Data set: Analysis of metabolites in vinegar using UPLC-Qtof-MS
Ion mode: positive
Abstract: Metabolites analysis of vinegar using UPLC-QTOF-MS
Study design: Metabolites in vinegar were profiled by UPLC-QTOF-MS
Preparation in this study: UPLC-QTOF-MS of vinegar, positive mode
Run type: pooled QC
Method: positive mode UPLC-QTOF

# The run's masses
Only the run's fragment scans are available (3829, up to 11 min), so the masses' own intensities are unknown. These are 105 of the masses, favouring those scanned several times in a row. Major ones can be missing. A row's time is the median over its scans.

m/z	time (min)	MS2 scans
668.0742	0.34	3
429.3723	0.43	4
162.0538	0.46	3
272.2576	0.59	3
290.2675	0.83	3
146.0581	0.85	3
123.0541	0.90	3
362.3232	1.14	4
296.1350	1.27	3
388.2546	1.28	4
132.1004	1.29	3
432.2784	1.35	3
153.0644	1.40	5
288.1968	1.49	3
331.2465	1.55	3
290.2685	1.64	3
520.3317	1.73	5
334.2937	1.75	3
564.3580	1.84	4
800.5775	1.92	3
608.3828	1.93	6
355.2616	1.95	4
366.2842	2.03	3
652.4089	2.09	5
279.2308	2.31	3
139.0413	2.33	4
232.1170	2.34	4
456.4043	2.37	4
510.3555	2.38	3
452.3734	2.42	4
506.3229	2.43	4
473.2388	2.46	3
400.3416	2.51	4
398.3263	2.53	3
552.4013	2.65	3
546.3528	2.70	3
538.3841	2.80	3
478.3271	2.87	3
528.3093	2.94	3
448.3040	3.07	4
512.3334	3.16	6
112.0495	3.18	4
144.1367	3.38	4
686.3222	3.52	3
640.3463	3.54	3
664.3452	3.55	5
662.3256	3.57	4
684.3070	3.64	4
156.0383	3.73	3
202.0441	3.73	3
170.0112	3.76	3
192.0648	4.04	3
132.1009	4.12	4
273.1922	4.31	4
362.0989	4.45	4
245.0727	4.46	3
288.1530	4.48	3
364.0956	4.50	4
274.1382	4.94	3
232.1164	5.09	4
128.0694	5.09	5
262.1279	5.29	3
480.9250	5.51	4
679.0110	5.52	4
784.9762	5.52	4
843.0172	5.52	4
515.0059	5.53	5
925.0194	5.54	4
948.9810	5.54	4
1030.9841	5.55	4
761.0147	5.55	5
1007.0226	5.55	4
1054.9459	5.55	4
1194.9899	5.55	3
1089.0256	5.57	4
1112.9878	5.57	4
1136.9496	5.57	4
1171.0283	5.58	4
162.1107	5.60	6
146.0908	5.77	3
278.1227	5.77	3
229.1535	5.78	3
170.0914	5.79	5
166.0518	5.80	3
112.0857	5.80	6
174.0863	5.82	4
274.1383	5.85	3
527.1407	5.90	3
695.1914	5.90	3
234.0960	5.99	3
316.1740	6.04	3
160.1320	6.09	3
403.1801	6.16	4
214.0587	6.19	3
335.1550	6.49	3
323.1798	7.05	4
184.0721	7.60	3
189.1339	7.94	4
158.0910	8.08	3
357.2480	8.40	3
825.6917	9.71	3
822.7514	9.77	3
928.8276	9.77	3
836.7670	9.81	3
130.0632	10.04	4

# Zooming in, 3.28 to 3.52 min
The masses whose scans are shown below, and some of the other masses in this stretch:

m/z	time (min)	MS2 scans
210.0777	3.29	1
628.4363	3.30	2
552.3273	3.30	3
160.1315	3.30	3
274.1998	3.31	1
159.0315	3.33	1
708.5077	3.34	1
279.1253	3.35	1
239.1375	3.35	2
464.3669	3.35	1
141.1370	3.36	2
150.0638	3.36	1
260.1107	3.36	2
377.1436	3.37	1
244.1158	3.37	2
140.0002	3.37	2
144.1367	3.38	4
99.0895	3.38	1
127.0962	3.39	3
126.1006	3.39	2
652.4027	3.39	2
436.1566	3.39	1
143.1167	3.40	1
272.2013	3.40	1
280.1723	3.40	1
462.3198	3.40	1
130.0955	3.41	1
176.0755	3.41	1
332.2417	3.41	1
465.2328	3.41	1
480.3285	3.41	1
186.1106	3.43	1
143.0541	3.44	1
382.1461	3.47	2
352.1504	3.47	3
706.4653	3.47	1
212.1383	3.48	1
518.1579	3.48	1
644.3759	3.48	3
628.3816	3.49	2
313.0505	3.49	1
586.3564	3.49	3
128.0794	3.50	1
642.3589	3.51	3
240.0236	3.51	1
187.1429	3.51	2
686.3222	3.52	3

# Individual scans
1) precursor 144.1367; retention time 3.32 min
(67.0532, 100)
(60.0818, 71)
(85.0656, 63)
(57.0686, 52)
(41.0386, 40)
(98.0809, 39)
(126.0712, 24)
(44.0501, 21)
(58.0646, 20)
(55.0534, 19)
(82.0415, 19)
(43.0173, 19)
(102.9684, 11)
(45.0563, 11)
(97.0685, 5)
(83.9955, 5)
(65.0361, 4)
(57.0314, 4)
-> Ion C8H18NO+, likely [M]+ of C8H18NO; structure open.
Candidates for C8H18NO [M]+, with the chance of each:
  trimethyl(oxolan-2-ylmethyl)azanium, C[N+](C)(C)CC1CCCO1 0.07
  trimethyl(5-oxopentyl)azanium, C[N+](C)(C)CCCCC=O 0.03
  other 0.90
Fragment ions:
  41.0386 C3H5+
  43.0173 C2H3O+
  44.0501 C2H6N+
  55.0534 C4H7+
  57.0686 C4H9+
  58.0646 C3H8N+
  60.0818 C3H10N+
  67.0532 C5H7+
  85.0656 C5H9O+

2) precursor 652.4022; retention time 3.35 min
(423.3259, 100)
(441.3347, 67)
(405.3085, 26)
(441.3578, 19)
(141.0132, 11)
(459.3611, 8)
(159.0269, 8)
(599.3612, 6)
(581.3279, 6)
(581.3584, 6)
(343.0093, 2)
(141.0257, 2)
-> Tentative formulas, best first: C35H58NO10+ 0.27.

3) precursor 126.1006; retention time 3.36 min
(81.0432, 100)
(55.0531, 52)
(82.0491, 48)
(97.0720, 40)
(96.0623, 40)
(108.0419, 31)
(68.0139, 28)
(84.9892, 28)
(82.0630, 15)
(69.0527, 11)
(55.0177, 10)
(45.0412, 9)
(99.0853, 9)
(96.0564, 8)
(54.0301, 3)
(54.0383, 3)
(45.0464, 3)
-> Losses from the precursor: C2H7N to 81.0432. Low-mass fragments fit 55.0531 C4H7+.

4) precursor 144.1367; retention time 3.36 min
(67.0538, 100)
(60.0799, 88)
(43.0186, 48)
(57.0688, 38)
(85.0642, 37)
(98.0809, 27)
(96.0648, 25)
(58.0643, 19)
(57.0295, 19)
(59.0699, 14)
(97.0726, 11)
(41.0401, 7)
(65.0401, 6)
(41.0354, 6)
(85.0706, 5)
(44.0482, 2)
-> Ion C8H18NO+, likely [M]+ of C8H18NO; structure open.
Candidates for C8H18NO [M]+, with the chance of each:
  trimethyl(oxolan-2-ylmethyl)azanium, C[N+](C)(C)CC1CCCO1 0.07
  trimethyl(5-oxopentyl)azanium, C[N+](C)(C)CCCCC=O 0.03
  other 0.90
Fragment ions:
  41.0401 C3H5+
  43.0186 C2H3O+
  57.0688 C4H9+
  58.0643 C3H8N+
  60.0799 C3H10N+
  65.0401 C5H5+
  67.0538 C5H7+
  85.0642 C5H9O+

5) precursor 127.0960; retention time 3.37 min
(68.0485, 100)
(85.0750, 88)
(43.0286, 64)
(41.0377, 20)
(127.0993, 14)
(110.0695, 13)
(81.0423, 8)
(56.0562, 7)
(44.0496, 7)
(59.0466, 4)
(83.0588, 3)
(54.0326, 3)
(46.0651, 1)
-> Ion C5H11N4+, likely [M+H]+ of C5H10N4; structure open.
Candidates for C5H10N4 [M+H]+, with the chance of each:
  2-(3-cyanopropyl)guanidine, N#CCCCN=C(N)N 0.31
  CC1CC=NN1C(=N)N (in silico) 0.03
  other 0.66
Fragment ions:
  41.0377 C3H5+
  44.0496 C2H6N+
  68.0485 C4H6N+
  85.0750 C4H9N2+
  110.0695 C5H8N3+

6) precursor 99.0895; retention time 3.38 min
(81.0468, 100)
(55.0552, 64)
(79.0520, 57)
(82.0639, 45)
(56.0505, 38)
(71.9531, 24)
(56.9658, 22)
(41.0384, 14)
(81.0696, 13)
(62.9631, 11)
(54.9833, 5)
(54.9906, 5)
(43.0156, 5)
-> Losses from the precursor: NH3 to 82.0639.

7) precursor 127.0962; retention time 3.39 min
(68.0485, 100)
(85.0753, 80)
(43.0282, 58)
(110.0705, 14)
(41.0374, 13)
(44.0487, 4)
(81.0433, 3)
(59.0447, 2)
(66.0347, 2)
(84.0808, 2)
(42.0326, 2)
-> Ion C5H11N4+, likely [M+H]+ of C5H10N4; structure open.
Candidates for C5H10N4 [M+H]+, with the chance of each:
  2-(3-cyanopropyl)guanidine, N#CCCCN=C(N)N 0.31
  CC1CC=NN1C(=N)N (in silico) 0.03
  other 0.66
Fragment ions:
  41.0374 C3H5+
  44.0487 C2H6N+
  68.0485 C4H6N+
  85.0753 C4H9N2+
  110.0705 C5H8N3+

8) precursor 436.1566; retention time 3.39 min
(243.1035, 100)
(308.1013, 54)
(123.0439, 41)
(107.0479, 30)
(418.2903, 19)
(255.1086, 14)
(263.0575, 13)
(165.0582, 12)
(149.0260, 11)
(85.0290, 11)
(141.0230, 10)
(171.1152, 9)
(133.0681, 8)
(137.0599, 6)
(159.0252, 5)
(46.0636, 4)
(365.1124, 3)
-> Ion formula C21H26NO9+; adduct and structure open. Class: Isoflavonoids.
Fragment ions:
  85.0290 C4H5O2+
  107.0479 C7H7O+
  123.0439 C7H7O2+
  137.0599 C8H9O2+
  171.1152 C13H15+

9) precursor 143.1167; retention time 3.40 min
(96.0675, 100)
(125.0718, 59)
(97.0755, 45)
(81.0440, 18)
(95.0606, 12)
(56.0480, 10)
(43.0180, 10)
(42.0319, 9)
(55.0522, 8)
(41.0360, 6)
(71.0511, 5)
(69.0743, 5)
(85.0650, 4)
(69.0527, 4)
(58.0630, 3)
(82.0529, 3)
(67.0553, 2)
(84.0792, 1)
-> Losses from the precursor: C2H6O to 97.0755. Low-mass fragments fit 56.0480 C3H6N+, 55.0522 C4H7+, 43.0180 C2H3O+, 42.0319 C2H4N+.

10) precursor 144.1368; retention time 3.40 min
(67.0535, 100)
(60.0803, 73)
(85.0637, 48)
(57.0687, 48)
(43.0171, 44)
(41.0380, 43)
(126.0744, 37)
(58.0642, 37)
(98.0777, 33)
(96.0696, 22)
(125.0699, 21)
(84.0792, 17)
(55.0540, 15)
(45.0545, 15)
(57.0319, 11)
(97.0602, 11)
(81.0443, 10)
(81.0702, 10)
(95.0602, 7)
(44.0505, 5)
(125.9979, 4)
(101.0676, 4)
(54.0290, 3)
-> Ion C8H18NO+, likely [M]+ of C8H18NO; structure open.
Candidates for C8H18NO [M]+, with the chance of each:
  trimethyl(oxolan-2-ylmethyl)azanium, C[N+](C)(C)CC1CCCO1 0.07
  trimethyl(5-oxopentyl)azanium, C[N+](C)(C)CCCCC=O 0.03
  other 0.90
Fragment ions:
  41.0380 C3H5+
  43.0171 C2H3O+
  44.0505 C2H6N+
  55.0540 C4H7+
  57.0319 C3H5O+
  57.0687 C4H9+
  58.0642 C3H8N+
  60.0803 C3H10N+
  67.0535 C5H7+
  81.0702 C6H9+
  84.0792 C5H10N+
  85.0637 C5H9O+

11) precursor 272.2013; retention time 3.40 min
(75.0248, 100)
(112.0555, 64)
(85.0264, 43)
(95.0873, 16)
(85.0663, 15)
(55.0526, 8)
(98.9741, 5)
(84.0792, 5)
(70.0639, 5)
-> Low-mass fragments fit 85.0663 C5H9O+, 84.0792 C5H10N+, 55.0526 C4H7+.

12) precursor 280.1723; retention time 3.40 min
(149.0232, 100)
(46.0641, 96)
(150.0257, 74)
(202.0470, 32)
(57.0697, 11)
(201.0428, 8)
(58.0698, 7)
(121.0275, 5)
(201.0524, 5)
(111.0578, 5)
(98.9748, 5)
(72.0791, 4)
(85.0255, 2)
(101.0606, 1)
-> Low-mass fragments fit 57.0697 C4H9+, 46.0641 C2H8N+.

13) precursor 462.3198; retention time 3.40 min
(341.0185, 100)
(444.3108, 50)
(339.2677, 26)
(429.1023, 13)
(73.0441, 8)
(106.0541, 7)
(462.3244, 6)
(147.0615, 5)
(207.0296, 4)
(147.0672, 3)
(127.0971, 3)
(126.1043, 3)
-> Ion formula probably C27H44NO5+. Much of the strong signal is not assigned to this ion.

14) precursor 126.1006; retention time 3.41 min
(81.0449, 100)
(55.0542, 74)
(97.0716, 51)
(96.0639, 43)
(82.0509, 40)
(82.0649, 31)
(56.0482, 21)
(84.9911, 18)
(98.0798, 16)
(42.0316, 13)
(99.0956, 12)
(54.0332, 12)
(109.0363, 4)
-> Low-mass fragments fit 56.0482 C3H6N+, 54.0332 C3H4N+.

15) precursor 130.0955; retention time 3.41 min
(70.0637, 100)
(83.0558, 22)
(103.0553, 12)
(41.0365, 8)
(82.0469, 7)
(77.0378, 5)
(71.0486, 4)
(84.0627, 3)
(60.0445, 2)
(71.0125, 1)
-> Ion formula probably C5H12N3O+.
Fragment ions:
  41.0365 C3H5+
  70.0637 C4H8N+
  71.0486 C4H7O+

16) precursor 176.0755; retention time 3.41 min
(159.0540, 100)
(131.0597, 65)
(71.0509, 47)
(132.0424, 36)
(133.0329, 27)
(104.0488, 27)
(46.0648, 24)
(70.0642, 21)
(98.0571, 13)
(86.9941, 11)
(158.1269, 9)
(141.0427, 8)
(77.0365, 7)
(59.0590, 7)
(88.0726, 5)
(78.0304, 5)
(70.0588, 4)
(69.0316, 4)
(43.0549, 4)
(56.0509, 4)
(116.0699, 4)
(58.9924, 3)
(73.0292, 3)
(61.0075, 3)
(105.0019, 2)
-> Ion formula probably C6H11N2O4+. The selected precursor is its M+1 isotope peak.

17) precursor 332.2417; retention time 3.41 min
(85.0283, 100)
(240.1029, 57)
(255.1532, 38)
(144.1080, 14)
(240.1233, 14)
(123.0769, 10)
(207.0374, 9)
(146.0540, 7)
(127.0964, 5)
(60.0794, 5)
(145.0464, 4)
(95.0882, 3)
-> CAR 10:0;O, C17H33NO5, [M+H]+; acylcarnitine by its class-specific fragments.
Fragment ions:
  60.0794 C3H10N+
  85.0283 C4H5O2+

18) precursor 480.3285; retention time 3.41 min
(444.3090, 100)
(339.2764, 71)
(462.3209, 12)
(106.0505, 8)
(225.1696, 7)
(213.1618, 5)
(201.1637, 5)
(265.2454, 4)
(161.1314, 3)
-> Ion formula probably C27H46NO6+. Class: Steroids and steroid derivatives.
Candidates for C27H45NO6 [M+H]+, with the chance of each:
  Ser-CDCA, CC(CCC(=O)NC(CO)C(=O)O)C1CCC2C3C(O)CC4CC(O)CCC4(C)C3CCC12C 0.09
  Ser-DCA, CC(CCC(=O)NC(CO)C(=O)O)C1CCC2C3CCC4CC(O)CCC4(C)C3CC(O)C12C 0.04
  other 0.87
Fragment ions:
  106.0505 C3H8NO3+
  201.1637 C15H21+
  213.1618 C16H21+
  444.3090 C27H42NO4+
  462.3209 C27H44NO5+

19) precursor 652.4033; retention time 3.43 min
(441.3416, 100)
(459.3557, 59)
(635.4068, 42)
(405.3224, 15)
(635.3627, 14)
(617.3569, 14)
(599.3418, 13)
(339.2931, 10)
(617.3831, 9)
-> Tentative formulas, best first: C35H58NO10+ 0.10.

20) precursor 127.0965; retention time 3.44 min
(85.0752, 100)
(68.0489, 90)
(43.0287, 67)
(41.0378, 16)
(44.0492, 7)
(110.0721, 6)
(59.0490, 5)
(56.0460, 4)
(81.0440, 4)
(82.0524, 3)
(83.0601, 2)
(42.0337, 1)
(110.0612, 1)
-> Ion formula C5H11N4+; adduct and structure open.
Fragment ions:
  41.0378 C3H5+
  44.0492 C2H6N+
  68.0489 C4H6N+
  85.0752 C4H9N2+
  110.0721 C5H8N3+

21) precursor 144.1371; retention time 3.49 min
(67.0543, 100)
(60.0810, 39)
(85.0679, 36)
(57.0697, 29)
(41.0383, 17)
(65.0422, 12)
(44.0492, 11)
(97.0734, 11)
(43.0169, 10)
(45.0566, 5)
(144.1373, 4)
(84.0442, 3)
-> Ion C8H18NO+, likely [M]+ of C8H18NO; structure open.
Candidates for C8H18NO [M]+, with the chance of each:
  trimethyl(oxolan-2-ylmethyl)azanium, C[N+](C)(C)CC1CCCO1 0.08
  trimethyl(5-oxopentyl)azanium, C[N+](C)(C)CCCCC=O 0.03
  other 0.89
Fragment ions:
  41.0383 C3H5+
  43.0169 C2H3O+
  44.0492 C2H6N+
  57.0697 C4H9+
  60.0810 C3H10N+
  67.0543 C5H7+
  144.1373 precursor

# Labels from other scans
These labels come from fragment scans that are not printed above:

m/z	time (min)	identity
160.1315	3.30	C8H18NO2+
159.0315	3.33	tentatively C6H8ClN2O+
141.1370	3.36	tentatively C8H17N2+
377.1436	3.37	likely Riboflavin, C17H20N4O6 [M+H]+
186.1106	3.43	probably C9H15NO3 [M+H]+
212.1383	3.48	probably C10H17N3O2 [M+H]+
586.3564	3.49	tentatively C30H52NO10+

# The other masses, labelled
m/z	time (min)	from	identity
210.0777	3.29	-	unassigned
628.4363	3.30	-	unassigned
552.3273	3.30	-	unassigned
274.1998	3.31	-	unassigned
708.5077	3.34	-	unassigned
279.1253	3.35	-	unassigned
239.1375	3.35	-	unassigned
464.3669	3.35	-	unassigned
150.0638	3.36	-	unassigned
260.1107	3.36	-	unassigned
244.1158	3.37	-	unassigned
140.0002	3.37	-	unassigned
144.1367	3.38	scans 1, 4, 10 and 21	probably C8H18NO [M]+
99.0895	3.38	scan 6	unassigned
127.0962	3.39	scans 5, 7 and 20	probably C5H10N4 [M+H]+
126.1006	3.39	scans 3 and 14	unassigned
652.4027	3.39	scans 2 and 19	unassigned
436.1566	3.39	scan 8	C21H26NO9+
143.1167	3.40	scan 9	unassigned
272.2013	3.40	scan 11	unassigned
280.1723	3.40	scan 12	unassigned
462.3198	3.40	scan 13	tentatively C27H44NO5+ (the spectrum may be mixed)
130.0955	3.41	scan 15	tentatively C5H12N3O+
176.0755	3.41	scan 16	perhaps an isotope peak of C6H11N2O4+
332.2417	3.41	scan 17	CAR 10:0;O, C17H33NO5 [M+H]+
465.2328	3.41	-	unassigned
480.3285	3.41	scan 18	tentatively C27H46NO6+
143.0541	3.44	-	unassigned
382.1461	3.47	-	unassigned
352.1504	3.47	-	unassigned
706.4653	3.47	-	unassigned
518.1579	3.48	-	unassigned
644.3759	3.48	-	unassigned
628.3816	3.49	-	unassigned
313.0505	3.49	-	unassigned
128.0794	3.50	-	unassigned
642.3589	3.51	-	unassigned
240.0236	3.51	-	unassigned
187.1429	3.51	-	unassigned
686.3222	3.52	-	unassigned